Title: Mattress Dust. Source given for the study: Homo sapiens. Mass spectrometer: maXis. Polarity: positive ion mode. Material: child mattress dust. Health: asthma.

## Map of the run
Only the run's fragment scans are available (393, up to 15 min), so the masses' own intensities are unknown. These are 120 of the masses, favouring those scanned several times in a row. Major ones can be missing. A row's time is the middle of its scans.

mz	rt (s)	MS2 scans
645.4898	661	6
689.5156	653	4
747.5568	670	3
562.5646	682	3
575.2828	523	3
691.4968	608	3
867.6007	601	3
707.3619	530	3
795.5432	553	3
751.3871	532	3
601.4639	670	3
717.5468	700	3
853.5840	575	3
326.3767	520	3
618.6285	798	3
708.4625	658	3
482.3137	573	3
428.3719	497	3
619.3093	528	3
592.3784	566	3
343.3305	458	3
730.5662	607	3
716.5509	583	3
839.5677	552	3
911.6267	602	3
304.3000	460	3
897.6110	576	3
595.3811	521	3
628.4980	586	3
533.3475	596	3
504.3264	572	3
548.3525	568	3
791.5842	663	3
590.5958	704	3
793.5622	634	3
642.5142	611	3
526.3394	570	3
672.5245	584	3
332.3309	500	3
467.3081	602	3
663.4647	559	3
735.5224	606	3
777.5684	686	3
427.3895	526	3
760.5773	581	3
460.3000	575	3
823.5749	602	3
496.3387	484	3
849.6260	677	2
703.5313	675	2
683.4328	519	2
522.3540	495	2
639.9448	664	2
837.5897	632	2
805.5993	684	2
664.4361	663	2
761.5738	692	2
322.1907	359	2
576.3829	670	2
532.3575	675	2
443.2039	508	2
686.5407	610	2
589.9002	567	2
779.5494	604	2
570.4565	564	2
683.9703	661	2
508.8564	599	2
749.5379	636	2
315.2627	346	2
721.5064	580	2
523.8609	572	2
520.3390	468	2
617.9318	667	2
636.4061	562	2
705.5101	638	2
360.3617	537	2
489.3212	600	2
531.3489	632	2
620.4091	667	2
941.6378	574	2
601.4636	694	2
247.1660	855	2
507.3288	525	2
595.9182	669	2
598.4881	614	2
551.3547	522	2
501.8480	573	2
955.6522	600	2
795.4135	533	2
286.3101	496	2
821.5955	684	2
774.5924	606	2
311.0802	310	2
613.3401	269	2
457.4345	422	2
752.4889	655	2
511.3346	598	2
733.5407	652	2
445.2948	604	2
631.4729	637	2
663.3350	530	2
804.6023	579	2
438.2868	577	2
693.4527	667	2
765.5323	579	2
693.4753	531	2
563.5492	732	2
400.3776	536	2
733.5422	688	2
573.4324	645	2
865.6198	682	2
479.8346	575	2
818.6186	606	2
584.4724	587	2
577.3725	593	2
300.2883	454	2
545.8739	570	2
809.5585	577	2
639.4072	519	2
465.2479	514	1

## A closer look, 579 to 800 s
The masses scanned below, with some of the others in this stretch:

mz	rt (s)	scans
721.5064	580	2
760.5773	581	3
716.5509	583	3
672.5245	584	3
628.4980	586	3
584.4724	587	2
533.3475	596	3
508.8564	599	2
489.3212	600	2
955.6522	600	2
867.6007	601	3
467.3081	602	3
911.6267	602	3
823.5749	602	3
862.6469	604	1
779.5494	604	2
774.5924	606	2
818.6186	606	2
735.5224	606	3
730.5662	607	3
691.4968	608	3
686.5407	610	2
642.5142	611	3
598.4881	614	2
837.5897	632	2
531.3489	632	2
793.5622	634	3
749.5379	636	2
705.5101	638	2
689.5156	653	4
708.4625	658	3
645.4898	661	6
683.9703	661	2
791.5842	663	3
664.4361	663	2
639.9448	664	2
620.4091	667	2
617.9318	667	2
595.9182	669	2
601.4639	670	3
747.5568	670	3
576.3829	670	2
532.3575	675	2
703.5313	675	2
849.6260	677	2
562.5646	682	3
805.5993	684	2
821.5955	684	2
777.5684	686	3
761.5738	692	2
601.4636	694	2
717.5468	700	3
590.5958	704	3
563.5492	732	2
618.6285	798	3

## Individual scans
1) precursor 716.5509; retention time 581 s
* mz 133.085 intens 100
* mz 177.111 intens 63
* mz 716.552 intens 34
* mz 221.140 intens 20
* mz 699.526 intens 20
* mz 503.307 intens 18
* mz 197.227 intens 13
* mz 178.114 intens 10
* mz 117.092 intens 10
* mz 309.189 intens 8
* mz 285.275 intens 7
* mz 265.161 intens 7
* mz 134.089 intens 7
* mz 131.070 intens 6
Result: Mass differences fit NH3 to 699.526. Ion C36H78NO12+, likely [M+NH4]+ of C36H74O12; structure open. Class: Organooxygen compounds.
Ranked candidates for C36H74O12 [M+NH4]+:
43% CCCCCCCCCCCCCCOCCOCCOCCOCCOCCOCCOCCOCCOCCOCCOCCO
57% not listed

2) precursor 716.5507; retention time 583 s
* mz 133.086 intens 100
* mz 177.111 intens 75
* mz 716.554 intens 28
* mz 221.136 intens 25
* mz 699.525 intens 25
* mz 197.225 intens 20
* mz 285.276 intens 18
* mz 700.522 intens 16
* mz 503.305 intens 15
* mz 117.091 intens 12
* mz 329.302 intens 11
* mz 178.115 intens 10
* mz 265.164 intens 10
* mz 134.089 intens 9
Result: Mass differences fit NH3 to 699.525. Ion C36H78NO12+, likely [M+NH4]+ of C36H74O12; structure open.
Ranked candidates for C36H74O12 [M+NH4]+:
43% CCCCCCCCCCCCCCOCCOCCOCCOCCOCCOCCOCCOCCOCCOCCOCCO
57% not listed

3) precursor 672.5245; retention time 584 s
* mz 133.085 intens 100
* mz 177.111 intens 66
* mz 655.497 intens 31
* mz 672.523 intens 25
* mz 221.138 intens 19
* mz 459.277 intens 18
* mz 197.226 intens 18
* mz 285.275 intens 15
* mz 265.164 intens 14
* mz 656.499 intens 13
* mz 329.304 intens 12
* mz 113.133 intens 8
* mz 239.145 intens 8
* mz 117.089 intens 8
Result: Mass differences fit NH3 to 655.497. Tentatively CCCCCCCCCCCCCCOCCOCCOCCOCCOCCOCCOCCOCCOCCOCCO or a related isomer (C34H70O11, [M+NH4]+).

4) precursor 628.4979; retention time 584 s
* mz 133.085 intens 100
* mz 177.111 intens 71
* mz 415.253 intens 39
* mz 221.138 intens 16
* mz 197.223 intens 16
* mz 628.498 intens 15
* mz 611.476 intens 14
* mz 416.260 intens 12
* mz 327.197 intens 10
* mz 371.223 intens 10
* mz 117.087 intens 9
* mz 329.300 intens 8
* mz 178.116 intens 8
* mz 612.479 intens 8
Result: Mass differences fit NH3 to 611.476. Ion C32H70NO10+, likely [M+NH4]+ of C32H66O10; structure open. Class: Organooxygen compounds.
Ranked candidates for C32H66O10 [M+NH4]+:
51% CCCCCCCCCCCCCCOCCOCCOCCOCCOCCOCCOCCOCCOCCO
49% not listed

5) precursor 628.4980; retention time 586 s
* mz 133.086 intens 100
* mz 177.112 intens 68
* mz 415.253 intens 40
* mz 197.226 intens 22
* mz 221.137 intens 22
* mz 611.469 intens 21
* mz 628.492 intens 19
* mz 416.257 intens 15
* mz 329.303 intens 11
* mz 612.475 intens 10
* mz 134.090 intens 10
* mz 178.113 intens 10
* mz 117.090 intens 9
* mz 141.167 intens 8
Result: Mass differences fit NH3 to 611.469. Ion C32H70NO10+, likely [M+NH4]+ of C32H66O10; structure open. Class: Organooxygen compounds.
Ranked candidates for C32H66O10 [M+NH4]+:
51% CCCCCCCCCCCCCCOCCOCCOCCOCCOCCOCCOCCOCCOCCO
49% not listed

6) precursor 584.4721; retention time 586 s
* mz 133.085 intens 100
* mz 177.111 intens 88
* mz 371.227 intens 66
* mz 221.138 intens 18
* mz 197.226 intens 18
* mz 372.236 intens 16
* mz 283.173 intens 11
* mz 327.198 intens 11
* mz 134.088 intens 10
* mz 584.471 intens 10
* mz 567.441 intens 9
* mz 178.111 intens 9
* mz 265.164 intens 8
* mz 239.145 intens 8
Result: Tentative composition C30H66NO9+. Class: Organooxygen compounds.
Ranked candidates for C30H62O9 [M+NH4]+:
47% CCCCCCCCCCCCCCOCCOCCOCCOCCOCCOCCOCCOCCO
53% not listed

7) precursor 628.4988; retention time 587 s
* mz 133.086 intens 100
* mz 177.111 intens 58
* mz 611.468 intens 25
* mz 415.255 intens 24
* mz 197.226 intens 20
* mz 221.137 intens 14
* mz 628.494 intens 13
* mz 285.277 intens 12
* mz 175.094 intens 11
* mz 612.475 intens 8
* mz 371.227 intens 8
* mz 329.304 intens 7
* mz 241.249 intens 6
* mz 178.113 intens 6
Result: Ion C32H70NO10+, likely [M+NH4]+ of C32H66O10; structure open.
Ranked candidates for C32H66O10 [M+NH4]+:
49% CCCCCCCCCCCCCCOCCOCCOCCOCCOCCOCCOCCOCCOCCO
51% not listed

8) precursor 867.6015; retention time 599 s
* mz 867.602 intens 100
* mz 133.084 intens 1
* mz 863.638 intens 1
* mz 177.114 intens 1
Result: Ion C43H88NaO15+, likely [M+Na]+ of C43H88O15; structure open. Class: Organooxygen compounds. Another ion of the same compound would help confirm this.

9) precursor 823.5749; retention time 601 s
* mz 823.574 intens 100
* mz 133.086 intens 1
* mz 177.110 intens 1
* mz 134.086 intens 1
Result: Tentative composition C41H84NaO14+. Another ion of the same compound would help confirm this.

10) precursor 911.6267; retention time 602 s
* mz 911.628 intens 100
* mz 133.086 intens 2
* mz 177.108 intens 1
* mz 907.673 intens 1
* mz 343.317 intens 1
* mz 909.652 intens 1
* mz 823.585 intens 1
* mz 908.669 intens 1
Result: Composition C45H92NaO16+; not identified further. Another ion of the same compound would help confirm this.

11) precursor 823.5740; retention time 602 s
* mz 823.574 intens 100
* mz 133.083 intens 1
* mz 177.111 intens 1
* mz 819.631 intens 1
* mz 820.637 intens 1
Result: Tentative composition C41H84NaO14+. Another ion of the same compound would help confirm this.

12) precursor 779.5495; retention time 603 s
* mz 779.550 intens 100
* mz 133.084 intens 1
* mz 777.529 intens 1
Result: Composition C39H80NaO13+; not identified further. Another ion of the same compound would help confirm this.

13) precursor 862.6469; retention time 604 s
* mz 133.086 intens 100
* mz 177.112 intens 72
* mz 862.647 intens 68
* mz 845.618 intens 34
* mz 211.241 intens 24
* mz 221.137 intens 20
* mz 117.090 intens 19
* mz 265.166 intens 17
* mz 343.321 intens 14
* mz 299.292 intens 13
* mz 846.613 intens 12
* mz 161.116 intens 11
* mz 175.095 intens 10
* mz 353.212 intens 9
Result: Appears at about the same time as scan 8, and together they fit one molecule, C43H88O15, as [M+Na]+ there and [M+NH4]+ here. Mass differences fit NH3 to 845.618. Tentatively CCCCCCCCCCCCCCCOCCOCCOCCOCCOCCOCCOCCOCCOCCOCCOCCOCCOCCOCCO or a related isomer (C43H88O15, [M+NH4]+). Class: Organooxygen compounds.
Ranked candidates for C43H88O15 [M+NH4]+:
29% CCCCCCCCCCCCCCCOCCOCCOCCOCCOCCOCCOCCOCCOCCOCCOCCOCCOCCOCCO
71% not listed

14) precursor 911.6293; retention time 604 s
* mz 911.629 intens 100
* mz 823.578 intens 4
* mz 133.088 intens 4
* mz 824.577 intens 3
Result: Ion C45H92NaO16+, likely [M+Na]+ of C45H92O16; structure open. Another ion of the same compound would help confirm this.

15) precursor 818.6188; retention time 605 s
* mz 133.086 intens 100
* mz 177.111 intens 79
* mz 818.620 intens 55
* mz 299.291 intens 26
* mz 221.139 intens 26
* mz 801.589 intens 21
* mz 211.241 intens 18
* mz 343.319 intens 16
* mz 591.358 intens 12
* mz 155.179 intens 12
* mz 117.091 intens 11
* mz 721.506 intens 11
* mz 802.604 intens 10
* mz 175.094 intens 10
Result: Mass differences fit NH3 to 801.589. Tentatively CCCCCCCCCCCCCCCOCCOCCOCCOCCOCCOCCOCCOCCOCCOCCOCCOCCOCCO or a related isomer (C41H84O14, [M+NH4]+). Class: Organooxygen compounds.
Ranked candidates for C41H84O14 [M+NH4]+:
38% CCCCCCCCCCCCCCCOCCOCCOCCOCCOCCOCCOCCOCCOCCOCCOCCOCCOCCO
62% not listed

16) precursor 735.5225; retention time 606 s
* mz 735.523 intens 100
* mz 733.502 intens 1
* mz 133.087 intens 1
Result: Composition C37H76NaO12+; not identified further. Another ion of the same compound would help confirm this.

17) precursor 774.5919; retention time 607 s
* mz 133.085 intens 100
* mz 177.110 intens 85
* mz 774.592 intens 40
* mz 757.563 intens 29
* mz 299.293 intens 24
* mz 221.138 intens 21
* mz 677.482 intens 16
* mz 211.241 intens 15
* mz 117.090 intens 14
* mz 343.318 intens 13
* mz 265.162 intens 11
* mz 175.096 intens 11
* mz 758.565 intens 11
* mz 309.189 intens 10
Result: Ion C39H84NO13+, likely [M+NH4]+ of C39H80O13; structure open. Class: Organooxygen compounds.
Ranked candidates for C39H80O13 [M+NH4]+:
43% CCCCCCCCCCCCCCCOCCOCCOCCOCCOCCOCCOCCOCCOCCOCCOCCOCCO
57% not listed

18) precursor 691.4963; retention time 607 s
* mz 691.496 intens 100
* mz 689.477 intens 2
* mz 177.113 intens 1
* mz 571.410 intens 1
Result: Tentative composition C35H72NaO11+. This scan alone may not settle the call.

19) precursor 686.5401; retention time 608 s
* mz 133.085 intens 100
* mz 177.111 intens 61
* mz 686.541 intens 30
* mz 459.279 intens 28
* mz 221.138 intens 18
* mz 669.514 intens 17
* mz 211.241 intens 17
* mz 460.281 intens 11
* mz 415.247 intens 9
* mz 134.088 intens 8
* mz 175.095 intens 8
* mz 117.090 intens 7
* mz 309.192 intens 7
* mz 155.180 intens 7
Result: Mass differences fit NH3 to 669.514. Ion C35H76NO11+, likely [M+NH4]+ of C35H72O11; structure open.
Ranked candidates for C35H72O11 [M+NH4]+:
45% CCCCCCCCCCCCCCCOCCOCCOCCOCCOCCOCCOCCOCCOCCOCCO
55% not listed

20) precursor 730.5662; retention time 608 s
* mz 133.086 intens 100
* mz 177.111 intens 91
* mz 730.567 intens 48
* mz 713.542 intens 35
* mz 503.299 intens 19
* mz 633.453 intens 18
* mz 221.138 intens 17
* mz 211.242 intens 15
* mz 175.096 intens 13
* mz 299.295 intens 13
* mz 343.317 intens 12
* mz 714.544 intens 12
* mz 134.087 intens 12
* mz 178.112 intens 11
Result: Ion C37H80NO12+, likely [M+NH4]+ of C37H76O12; structure open. Class: Organooxygen compounds.
Ranked candidates for C37H76O12 [M+NH4]+:
44% CCCCCCCCCCCCCCCOCCOCCOCCOCCOCCOCCOCCOCCOCCOCCOCCO
56% not listed

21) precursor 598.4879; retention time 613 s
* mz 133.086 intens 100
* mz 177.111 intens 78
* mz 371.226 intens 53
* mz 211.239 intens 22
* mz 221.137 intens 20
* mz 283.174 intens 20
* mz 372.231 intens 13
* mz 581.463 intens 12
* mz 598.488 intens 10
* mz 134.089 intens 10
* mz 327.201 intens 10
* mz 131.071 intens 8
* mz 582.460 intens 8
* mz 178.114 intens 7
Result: Mass differences fit NH3 to 581.463. Tentatively CCCCCCCCCCCCCCCOCCOCCOCCOCCOCCOCCOCCOCCO or a related isomer (C31H64O9, [M+NH4]+). Class: Organooxygen compounds.
Ranked candidates for C31H64O9 [M+NH4]+:
41% CCCCCCCCCCCCCCCOCCOCCOCCOCCOCCOCCOCCOCCO
59% not listed

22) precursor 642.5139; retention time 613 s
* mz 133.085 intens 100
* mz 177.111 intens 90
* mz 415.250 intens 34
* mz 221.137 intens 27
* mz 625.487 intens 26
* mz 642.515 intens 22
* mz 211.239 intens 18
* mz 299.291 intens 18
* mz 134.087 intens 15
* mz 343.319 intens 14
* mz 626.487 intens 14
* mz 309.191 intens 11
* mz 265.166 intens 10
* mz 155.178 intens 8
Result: Ion C33H72NO10+, likely [M+NH4]+ of C33H68O10; structure open. Class: Organooxygen compounds.
Ranked candidates for C33H68O10 [M+NH4]+:
45% CCCCCCCCCCCCCCCOCCOCCOCCOCCOCCOCCOCCOCCOCCO
55% not listed

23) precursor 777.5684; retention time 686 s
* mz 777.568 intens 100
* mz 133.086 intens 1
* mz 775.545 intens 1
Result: Ion C40H82NaO12+, likely [M+Na]+ of C40H82O12; structure open. Class: Organooxygen compounds. Another ion of the same compound would help confirm this.

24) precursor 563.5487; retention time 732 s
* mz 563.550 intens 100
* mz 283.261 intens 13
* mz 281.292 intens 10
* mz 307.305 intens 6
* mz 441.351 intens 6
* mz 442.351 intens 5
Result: Tentative composition C36H71N2O2+. This scan alone may not settle the call.
Ranked candidates for C36H70N2O2 [M+H]+:
9% N-octadecanoyliminooctadecanamide, CCCCCCCCCCCCCCCCCC(=O)N=NC(=O)CCCCCCCCCCCCCCCCC
4% 16-[4-(16-oxohexadecyl)piperazin-1-yl]hexadecanal, O=CCCCCCCCCCCCCCCCN1CCN(CCCCCCCCCCCCCCCC=O)CC1
87% not listed

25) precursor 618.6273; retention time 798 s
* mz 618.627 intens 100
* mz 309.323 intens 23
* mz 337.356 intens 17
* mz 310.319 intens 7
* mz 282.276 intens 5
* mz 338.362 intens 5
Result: Tentative composition C40H80N3O+.
Ranked candidates:
9% CCCCCCCCCCCCCCCCCC(=O)NCCN1CCN=C1CCCCCCCCCCCCCCCCC as [M+H]+
7% CCCCCCCCCCCCCCCCCC(=O)NCC[N+]1(C)CCN=C1CCCCCCCCCCCCCCCC as [M]+ (in silico)
84% not listed

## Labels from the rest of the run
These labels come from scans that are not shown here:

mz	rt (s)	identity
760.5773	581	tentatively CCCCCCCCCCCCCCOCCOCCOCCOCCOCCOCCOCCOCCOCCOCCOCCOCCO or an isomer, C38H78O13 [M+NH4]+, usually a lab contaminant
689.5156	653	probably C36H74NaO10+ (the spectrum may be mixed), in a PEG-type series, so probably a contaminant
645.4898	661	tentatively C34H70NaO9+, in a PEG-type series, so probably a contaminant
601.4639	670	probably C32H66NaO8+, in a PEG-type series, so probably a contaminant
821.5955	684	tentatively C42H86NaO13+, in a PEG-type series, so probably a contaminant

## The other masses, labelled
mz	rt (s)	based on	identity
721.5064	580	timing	probably [M+Na]+ of the molecule that gives 716.5509 (C36H74O12), in a PEG-type series, so probably a contaminant
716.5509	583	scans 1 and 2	probably C36H74O12 [M+NH4]+, in a PEG-type series, so probably a contaminant
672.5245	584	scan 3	tentatively CCCCCCCCCCCCCCOCCOCCOCCOCCOCCOCCOCCOCCOCCOCCO or an isomer, C34H70O11 [M+NH4]+, usually a lab contaminant
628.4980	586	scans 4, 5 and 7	probably C32H66O10 [M+NH4]+, in a PEG-type series, so probably a contaminant
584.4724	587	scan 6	tentatively C30H66NO9+, in a PEG-type series, so probably a contaminant
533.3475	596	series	probably a PEG-type polymer or detergent, one of a series with steps of C2H4O
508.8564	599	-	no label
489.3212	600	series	probably a PEG-type polymer or detergent, one of a series with steps of C2H4O
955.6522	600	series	probably a PEG-type polymer or detergent, one of a series with steps of C2H4O
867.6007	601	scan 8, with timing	probably [M+Na]+ of the molecule that gives 862.6469 (C43H88O15), usually a lab contaminant
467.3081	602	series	probably a PEG-type polymer or detergent, one of a series with steps of C2H4O
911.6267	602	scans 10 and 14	probably C45H92O16 [M+Na]+, in a PEG-type series, so probably a contaminant
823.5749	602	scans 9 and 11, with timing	probably [M+Na]+ of the molecule that gives 818.6186 (C41H84O14), usually a lab contaminant
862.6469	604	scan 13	tentatively CCCCCCCCCCCCCCCOCCOCCOCCOCCOCCOCCOCCOCCOCCOCCOCCOCCOCCOCCO or an isomer, C43H88O15 [M+NH4]+, usually a lab contaminant
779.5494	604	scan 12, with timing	probably [M+Na]+ of the molecule that gives 774.5924 (C39H80O13), in a PEG-type series, so probably a contaminant
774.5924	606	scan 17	probably C39H80O13 [M+NH4]+, in a PEG-type series, so probably a contaminant
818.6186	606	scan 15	tentatively CCCCCCCCCCCCCCCOCCOCCOCCOCCOCCOCCOCCOCCOCCOCCOCCOCCOCCO or an isomer, C41H84O14 [M+NH4]+, usually a lab contaminant
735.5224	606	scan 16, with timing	probably [M+Na]+ of the molecule that gives 730.5662 (C37H76O12), in a PEG-type series, so probably a contaminant
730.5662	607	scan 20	probably C37H76O12 [M+NH4]+, in a PEG-type series, so probably a contaminant
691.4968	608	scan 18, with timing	probably [M+Na]+ of the molecule that gives 686.5407 (C35H72O11), in a PEG-type series, so probably a contaminant
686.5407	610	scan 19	probably C35H72O11 [M+NH4]+, in a PEG-type series, so probably a contaminant
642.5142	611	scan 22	probably C33H68O10 [M+NH4]+, in a PEG-type series, so probably a contaminant
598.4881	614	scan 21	tentatively CCCCCCCCCCCCCCCOCCOCCOCCOCCOCCOCCOCCOCCO or an isomer, C31H64O9 [M+NH4]+, usually a lab contaminant
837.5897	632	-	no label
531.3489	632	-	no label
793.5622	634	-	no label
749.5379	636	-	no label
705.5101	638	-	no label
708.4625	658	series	probably a PEG-type polymer or detergent, one of a series with steps of C2H4O
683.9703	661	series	probably a PEG-type polymer or detergent, one of a series with steps of C2H4O
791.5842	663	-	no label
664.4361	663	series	probably a PEG-type polymer or detergent, one of a series with steps of C2H4O
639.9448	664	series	probably a PEG-type polymer or detergent, one of a series with steps of C2H4O
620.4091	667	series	probably a PEG-type polymer or detergent, one of a series with steps of C2H4O
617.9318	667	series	probably a PEG-type polymer or detergent, one of a series with steps of C2H4O
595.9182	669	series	probably a PEG-type polymer or detergent, one of a series with steps of C2H4O
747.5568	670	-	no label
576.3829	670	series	probably a PEG-type polymer or detergent, one of a series with steps of C2H4O
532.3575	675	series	probably a PEG-type polymer or detergent, one of a series with steps of C2H4O
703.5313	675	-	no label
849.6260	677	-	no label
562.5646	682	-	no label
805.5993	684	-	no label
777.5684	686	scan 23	probably C40H82O12 [M+Na]+, in a PEG-type series, so probably a contaminant
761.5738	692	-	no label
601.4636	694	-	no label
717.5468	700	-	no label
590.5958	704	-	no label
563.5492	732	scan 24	tentatively C36H71N2O2+
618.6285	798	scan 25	tentatively C40H80N3O+

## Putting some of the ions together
- At 583 s, 2 masses probably come from one molecule, C36H74O12, in a PEG-type series, so probably a contaminant: 716.5509 [M+NH4]+ and 721.5064 [M+Na]+.
- At 604 s, 2 masses probably come from one molecule, tentatively CCCCCCCCCCCCCCCOCCOCCOCCOCCOCCOCCOCCOCCOCCOCCOCCOCCOCCOCCO or an isomer (C43H88O15), usually a lab contaminant: 862.6469 [M+NH4]+ and 867.6007 [M+Na]+.
- At 606 s, 2 masses probably come from one molecule, C39H80O13, in a PEG-type series, so probably a contaminant: 774.5924 [M+NH4]+ and 779.5494 [M+Na]+.
- At 606 s, 2 masses probably come from one molecule, tentatively CCCCCCCCCCCCCCCOCCOCCOCCOCCOCCOCCOCCOCCOCCOCCOCCOCCOCCO or an isomer (C41H84O14), usually a lab contaminant: 818.6186 [M+NH4]+ and 823.5749 [M+Na]+.
- At 607 s, 2 masses probably come from one molecule, C37H76O12, in a PEG-type series, so probably a contaminant: 730.5662 [M+NH4]+ and 735.5224 [M+Na]+.
- At 610 s, 2 masses probably come from one molecule, C35H72O11, in a PEG-type series, so probably a contaminant: 686.5407 [M+NH4]+ and 691.4968 [M+Na]+.